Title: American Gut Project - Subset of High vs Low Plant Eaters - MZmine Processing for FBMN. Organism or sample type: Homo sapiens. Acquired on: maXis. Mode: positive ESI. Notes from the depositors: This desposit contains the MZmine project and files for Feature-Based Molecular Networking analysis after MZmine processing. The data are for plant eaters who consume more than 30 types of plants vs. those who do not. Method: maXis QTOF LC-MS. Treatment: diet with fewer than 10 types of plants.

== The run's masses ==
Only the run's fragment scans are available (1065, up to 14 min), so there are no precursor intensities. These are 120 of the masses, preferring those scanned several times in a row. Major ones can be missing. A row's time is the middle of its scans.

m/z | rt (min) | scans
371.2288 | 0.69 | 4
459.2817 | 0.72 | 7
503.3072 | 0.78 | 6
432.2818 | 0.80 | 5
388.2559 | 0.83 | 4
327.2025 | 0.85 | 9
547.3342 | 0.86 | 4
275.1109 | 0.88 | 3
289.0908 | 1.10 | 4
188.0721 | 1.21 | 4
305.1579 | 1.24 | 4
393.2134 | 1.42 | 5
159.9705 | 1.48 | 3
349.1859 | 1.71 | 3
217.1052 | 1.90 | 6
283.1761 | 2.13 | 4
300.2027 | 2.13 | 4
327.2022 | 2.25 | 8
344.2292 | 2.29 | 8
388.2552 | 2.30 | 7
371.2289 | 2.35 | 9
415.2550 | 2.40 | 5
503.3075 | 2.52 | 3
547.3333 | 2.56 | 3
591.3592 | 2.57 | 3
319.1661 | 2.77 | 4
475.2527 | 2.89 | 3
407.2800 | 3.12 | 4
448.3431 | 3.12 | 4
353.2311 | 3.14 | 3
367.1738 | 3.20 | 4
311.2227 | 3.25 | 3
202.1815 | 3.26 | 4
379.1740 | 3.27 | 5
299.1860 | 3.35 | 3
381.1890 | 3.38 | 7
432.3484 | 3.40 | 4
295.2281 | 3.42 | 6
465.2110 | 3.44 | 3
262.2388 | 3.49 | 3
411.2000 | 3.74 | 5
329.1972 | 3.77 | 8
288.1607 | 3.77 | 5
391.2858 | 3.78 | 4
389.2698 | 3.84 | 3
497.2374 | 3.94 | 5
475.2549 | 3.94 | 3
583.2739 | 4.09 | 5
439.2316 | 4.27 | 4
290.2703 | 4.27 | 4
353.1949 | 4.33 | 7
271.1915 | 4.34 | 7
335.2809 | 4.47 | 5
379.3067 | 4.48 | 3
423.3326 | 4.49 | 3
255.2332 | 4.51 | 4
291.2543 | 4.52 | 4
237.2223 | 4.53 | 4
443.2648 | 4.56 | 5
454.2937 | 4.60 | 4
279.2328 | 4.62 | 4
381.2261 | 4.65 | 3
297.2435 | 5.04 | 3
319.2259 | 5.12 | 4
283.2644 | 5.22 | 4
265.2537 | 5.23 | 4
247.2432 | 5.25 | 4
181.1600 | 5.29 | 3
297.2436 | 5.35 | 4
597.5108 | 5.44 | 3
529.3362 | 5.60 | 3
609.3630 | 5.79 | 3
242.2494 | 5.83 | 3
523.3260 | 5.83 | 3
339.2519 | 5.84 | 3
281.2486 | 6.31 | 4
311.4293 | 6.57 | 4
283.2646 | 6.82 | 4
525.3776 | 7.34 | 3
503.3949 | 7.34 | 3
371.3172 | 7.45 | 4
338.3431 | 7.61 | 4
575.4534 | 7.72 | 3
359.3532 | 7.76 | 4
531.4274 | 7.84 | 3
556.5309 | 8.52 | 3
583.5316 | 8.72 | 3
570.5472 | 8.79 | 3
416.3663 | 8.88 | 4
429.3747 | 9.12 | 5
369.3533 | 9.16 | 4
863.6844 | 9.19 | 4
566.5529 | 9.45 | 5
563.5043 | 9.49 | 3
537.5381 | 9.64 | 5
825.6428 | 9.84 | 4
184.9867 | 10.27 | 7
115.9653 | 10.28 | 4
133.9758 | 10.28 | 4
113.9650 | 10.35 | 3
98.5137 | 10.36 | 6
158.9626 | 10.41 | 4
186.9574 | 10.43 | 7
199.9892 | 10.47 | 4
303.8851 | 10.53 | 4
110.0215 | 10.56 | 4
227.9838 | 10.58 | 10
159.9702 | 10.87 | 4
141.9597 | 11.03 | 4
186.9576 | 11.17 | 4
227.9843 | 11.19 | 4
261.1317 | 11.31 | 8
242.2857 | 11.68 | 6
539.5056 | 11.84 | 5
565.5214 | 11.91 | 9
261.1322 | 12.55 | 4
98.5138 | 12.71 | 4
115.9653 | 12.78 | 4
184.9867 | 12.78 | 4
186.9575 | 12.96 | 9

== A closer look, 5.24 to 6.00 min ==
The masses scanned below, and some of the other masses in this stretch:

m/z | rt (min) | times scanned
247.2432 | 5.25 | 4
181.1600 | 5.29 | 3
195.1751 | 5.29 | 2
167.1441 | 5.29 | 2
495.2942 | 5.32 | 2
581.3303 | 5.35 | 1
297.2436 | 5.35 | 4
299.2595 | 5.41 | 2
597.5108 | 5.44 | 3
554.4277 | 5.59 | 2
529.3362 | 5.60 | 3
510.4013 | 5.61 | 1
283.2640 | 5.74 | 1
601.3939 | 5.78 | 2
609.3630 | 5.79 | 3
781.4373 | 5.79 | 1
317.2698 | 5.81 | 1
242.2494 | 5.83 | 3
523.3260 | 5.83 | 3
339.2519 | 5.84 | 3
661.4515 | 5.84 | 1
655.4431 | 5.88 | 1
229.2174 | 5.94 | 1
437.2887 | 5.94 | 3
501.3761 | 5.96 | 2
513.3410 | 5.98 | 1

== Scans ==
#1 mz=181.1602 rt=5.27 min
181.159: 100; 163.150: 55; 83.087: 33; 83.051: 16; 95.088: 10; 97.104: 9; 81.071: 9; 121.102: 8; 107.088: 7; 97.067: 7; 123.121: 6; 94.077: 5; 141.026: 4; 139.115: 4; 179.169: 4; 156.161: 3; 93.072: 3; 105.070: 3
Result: Precursor loses H2O to 163.150. Small ions: 121.102 C9H13+, 81.071 C6H9+. Formula: undetermined. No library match.

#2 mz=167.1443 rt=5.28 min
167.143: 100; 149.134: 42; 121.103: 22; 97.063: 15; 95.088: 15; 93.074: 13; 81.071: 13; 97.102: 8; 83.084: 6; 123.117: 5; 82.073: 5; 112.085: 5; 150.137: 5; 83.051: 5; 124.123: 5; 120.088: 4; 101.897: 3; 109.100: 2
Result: Likely formula C11H18O ([M+H]+, ion C11H19O+).
Fragment ions: 167.143 = precursor; 149.134 = C11H17+ (H2O lost); 123.117 = C9H15+ (C2H4O lost); 121.103 = C9H13+ (C2H6O lost); 97.102 = C7H13+ (C4H6O lost); 81.071 = C6H9+ (C5H10O lost)
Ranked candidates for C11H18O [M+H]+: Nopol, CC1(C)C2CC=C(CCO)C1C2, p=0.24; 2-(4-methylcyclohex-3-en-1-yl)but-3-en-2-ol, C=CC(C)(O)C1CC=C(C)CC1, p=0.20; undeca-7,9-dienal, CC=CC=CCCCCCC=O, p=0.04; something else, p=0.52

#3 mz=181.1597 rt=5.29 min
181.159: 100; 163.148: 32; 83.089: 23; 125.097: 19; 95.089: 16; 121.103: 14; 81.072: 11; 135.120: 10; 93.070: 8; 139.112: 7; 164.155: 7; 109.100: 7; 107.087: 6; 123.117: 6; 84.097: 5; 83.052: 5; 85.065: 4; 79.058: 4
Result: Precursor loses C4H8 to 125.097. Small ions: 125.097 C8H13O+, 107.087 C8H11+, 85.065 C5H9O+. Formula: undetermined. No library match.

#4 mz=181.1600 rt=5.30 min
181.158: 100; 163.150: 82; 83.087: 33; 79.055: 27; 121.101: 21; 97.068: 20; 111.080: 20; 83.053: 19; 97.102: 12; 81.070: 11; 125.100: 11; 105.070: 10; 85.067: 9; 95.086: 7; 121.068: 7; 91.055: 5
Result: Precursor loses H2O to 163.150. Small ions: 97.102 C7H13+, 95.086 C7H11+, 83.087 C6H11+, 81.070 C6H9+, 79.055 C6H7+. Formula: undetermined. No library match.

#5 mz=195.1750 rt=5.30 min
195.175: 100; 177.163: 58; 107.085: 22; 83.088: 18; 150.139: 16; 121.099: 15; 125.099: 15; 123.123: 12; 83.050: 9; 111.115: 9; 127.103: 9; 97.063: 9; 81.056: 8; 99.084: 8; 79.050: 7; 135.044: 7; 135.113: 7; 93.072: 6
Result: The ion is C13H23O+.

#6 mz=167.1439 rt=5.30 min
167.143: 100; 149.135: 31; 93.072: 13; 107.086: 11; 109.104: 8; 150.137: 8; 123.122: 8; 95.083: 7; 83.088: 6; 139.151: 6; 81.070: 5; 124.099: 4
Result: The ion is C11H19O+. This scan alone may not settle the call.

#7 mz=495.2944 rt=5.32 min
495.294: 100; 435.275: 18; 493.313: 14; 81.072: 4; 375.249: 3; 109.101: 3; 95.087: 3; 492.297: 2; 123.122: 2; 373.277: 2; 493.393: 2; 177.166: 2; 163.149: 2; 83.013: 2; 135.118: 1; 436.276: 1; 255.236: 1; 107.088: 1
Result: Best ion formula, uncertain: C25H44NaO8+.

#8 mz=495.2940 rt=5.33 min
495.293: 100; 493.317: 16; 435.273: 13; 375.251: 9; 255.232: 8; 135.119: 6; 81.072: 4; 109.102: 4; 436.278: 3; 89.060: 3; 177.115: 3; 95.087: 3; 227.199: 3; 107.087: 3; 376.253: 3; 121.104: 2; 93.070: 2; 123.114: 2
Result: Small ions: 109.102 C8H13+, 107.087 C8H11+, 89.060 C4H9O2+. Formula: undetermined. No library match.

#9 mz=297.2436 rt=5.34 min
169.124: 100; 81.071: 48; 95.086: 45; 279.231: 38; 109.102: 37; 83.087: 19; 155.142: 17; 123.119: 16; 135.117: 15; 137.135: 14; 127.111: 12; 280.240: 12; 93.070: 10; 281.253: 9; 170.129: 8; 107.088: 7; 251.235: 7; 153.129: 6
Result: The ion is C18H33O3+. This scan alone may not settle the call.
Fragment ions: 169.124 = C10H17O2+ (C8H16O lost); 153.129 = C10H17O+ (C8H16O2 lost); 135.117 = C10H15+ (C8H18O3 lost); 109.102 = C8H13+ (C10H20O3 lost); 95.086 = C7H11+; 93.070 = C7H9+; 83.087 = C6H11+; 81.071 = C6H9+

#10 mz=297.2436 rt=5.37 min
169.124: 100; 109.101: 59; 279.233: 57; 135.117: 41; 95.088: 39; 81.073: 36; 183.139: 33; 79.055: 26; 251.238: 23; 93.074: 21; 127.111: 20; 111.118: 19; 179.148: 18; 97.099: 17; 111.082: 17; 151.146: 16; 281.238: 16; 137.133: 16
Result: The ion is C18H33O3+.

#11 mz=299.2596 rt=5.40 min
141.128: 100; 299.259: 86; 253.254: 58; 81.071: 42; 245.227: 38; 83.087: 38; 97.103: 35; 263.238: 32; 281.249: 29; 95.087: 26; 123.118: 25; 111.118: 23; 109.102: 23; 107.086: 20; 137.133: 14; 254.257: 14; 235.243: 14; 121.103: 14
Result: Likely formula C18H34O3 ([M+H]+, ion C18H35O3+).
Fragment ions: 299.259 = precursor; 281.249 = C18H33O2+ (H2O lost); 263.238 = C18H31O+ (2 H2O lost); 253.254 = C17H33O+ (CH2O2 lost); 141.128 = C9H17O+ (C9H18O2 lost); 137.133 = C10H17+ (C8H18O3 lost); 123.118 = C9H15+ (C9H20O3 lost); 111.118 = C8H15+ (C10H20O3 lost); 109.102 = C8H13+ (C10H22O3 lost); 107.086 = C8H11+; 97.103 = C7H13+; 95.087 = C7H11+; 81.071 = C6H9+
Ranked candidates for C18H34O3 [M+H]+: 10-Oxooctadecanoic acid, CCCCCCCCC(=O)CCCCCCCCC(=O)O, p=0.26; FA 18:1+1O, CCCCCCCCC1OC1CCCCCCCC(=O)O, p=0.05; something else, p=0.69

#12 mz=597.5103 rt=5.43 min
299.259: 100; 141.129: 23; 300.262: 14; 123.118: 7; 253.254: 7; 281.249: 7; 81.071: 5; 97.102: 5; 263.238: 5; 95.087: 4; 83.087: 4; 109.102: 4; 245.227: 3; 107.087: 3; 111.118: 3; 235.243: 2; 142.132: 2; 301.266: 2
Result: Elutes with scan 11, and the two masses fit one molecule, C18H34O3, as [M+H]+ there and [2M+H]+ here. So this ion is probably C36H69O6+.

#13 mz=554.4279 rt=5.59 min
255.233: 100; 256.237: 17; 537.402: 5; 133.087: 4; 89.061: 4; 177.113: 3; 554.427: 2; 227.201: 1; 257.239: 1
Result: [M+NH4]+ of C28H56O9; probably CCCCCCCCCCCCCC(=O)OCCOCCOCCOCCOCCOCCOCCO or a near isomer.
Fragment ions: 554.427 = precursor; 537.402 = C28H57O9+ (NH3 lost); 255.233 = C16H31O2+; 133.087 = C6H13O3+

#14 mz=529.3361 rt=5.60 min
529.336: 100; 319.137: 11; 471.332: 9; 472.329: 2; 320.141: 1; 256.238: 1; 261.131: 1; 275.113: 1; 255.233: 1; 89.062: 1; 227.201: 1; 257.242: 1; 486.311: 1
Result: Likely formula C26H50O9 ([M+Na]+, ion C26H50NaO9+).

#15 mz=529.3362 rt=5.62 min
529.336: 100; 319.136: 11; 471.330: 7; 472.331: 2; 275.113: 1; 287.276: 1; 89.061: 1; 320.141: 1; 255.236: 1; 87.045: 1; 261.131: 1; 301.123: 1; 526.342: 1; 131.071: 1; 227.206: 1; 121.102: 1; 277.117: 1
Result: Small ions: 131.071 C6H11O3+, 121.102 C9H13+, 89.061 C4H9O2+, 87.045 C4H7O2+. Formula: undetermined. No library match.

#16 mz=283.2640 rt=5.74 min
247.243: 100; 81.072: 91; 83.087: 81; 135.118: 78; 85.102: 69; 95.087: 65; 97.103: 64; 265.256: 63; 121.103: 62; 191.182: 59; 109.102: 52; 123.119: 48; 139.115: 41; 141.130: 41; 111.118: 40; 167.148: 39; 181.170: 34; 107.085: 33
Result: The ion is C18H35O2+. Some main peaks are unassigned, so the spectrum may be mixed.

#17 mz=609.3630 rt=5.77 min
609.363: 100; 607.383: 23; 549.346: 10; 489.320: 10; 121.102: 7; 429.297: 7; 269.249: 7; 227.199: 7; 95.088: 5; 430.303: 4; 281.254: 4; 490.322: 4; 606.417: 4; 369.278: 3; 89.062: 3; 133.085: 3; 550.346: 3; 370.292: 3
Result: Small ions: 121.102 C9H13+. Formula: undetermined. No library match.

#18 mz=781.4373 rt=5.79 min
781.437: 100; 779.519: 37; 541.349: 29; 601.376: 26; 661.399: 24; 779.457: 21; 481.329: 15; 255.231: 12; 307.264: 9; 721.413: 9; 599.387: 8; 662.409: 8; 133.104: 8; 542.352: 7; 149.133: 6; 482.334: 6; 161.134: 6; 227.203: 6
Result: Precursor loses C6H12O6 to 601.376. Small ions: 161.134 C12H17+. Formula: undetermined. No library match.

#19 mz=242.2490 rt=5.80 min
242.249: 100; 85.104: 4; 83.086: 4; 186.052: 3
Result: Best ion formula, uncertain: C15H32NO+.

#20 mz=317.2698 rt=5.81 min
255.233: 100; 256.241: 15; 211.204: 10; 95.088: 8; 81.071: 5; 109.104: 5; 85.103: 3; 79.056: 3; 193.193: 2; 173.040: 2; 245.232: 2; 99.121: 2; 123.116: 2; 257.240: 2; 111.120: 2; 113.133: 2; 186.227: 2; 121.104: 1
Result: Tentatively 2-(2-hydroxyethoxy)ethyl tetradecanoate, CCCCCCCCCCCCCC(=O)OCCOCCO or a related isomer (C18H36O4, [M+H]+). This scan alone may not settle the call.
Fragment ions: 255.233 = C16H31O2+ (C2H6O2 lost); 81.071 = C6H9+

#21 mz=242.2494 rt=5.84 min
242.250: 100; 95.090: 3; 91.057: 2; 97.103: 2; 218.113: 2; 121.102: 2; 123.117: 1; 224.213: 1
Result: Best ion formula, uncertain: C15H32NO+. This scan alone may not settle the call.

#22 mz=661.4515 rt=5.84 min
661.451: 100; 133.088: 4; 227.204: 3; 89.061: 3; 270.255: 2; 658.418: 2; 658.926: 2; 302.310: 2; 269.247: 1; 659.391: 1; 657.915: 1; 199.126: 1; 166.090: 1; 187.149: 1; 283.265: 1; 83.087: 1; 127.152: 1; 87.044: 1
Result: Small ions: 89.061 C4H9O2+, 87.044 C4H7O2+. Formula: undetermined. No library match.

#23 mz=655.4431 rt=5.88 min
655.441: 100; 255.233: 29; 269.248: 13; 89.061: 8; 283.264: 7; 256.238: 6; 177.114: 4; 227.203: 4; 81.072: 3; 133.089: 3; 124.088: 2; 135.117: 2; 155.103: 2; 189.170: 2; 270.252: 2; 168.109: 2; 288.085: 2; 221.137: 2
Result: Small ions: 135.117 C10H15+, 124.088 C6H10N3+, 89.061 C4H9O2+. Formula: undetermined. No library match.

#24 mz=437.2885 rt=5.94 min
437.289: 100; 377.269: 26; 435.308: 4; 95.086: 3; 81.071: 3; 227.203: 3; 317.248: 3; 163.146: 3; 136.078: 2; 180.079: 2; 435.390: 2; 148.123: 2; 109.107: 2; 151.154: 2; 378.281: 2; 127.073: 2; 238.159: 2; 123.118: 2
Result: Best ion formula, uncertain: C23H42NaO6+.
Fragment ions: 437.289 = precursor; 377.269 = C21H38NaO4+ (C2H4O2 lost); 317.248 = C19H34NaO2+ (C4H8O4 lost); 227.203 = C14H27O2+; 123.118 = C9H15+; 95.086 = C7H11+; 81.071 = C6H9+

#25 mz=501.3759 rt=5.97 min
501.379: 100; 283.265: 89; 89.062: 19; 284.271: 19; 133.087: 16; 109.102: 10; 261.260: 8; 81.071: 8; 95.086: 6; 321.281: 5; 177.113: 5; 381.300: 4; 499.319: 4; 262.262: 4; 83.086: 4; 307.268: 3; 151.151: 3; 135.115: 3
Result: Small ions: 133.087 C6H13O3+, 109.102 C8H13+, 81.071 C6H9+. Formula: undetermined. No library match.

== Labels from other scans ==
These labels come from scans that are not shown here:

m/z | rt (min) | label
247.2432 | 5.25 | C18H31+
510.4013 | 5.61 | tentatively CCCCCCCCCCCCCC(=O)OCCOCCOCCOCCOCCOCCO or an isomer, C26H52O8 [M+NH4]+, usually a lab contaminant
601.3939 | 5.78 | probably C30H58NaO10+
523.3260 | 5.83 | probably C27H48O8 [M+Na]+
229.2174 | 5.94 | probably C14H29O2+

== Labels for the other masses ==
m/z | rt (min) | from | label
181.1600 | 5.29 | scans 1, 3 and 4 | unknown
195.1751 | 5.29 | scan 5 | probably C13H23O+
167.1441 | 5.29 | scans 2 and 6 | probably C11H18O [M+H]+
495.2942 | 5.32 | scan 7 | tentatively C25H44NaO8+
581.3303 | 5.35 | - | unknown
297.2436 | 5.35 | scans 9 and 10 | probably C18H33O3+
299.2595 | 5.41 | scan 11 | probably C18H34O3 [M+H]+
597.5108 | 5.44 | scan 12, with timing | probably [2M+H]+ of the molecule that gives 299.2595 (C18H34O3)
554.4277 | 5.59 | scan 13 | likely CCCCCCCCCCCCCC(=O)OCCOCCOCCOCCOCCOCCOCCO or an isomer, C28H56O9 [M+NH4]+, usually a lab contaminant
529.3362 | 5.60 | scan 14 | probably C26H50O9 [M+Na]+
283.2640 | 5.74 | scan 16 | probably C18H35O2+ (the spectrum may be mixed)
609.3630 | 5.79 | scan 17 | unknown
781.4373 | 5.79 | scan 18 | unknown
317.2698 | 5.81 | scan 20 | tentatively 2-(2-hydroxyethoxy)ethyl tetradecanoate or an isomer, C18H36O4 [M+H]+, usually a lab contaminant
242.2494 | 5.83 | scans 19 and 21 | tentatively C15H32NO+
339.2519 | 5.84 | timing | probably [M+Na]+ of the molecule that gives 317.2698 (tentatively 2-(2-hydroxyethoxy)ethyl tetradecanoate or an isomer), usually a lab contaminant
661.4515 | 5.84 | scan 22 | unknown
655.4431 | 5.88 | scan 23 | unknown
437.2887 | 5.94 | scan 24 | tentatively C23H42NaO6+
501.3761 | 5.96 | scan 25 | unknown
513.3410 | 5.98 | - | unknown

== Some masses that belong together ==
- At 5.41 min, 2 masses probably come from one molecule, C18H34O3: 299.2595 [M+H]+ and 597.5108 [2M+H]+.
- At 5.81 min, 2 masses probably come from one molecule, tentatively 2-(2-hydroxyethoxy)ethyl tetradecanoate or an isomer (C18H36O4), usually a lab contaminant: 317.2698 [M+H]+ and 339.2519 [M+Na]+.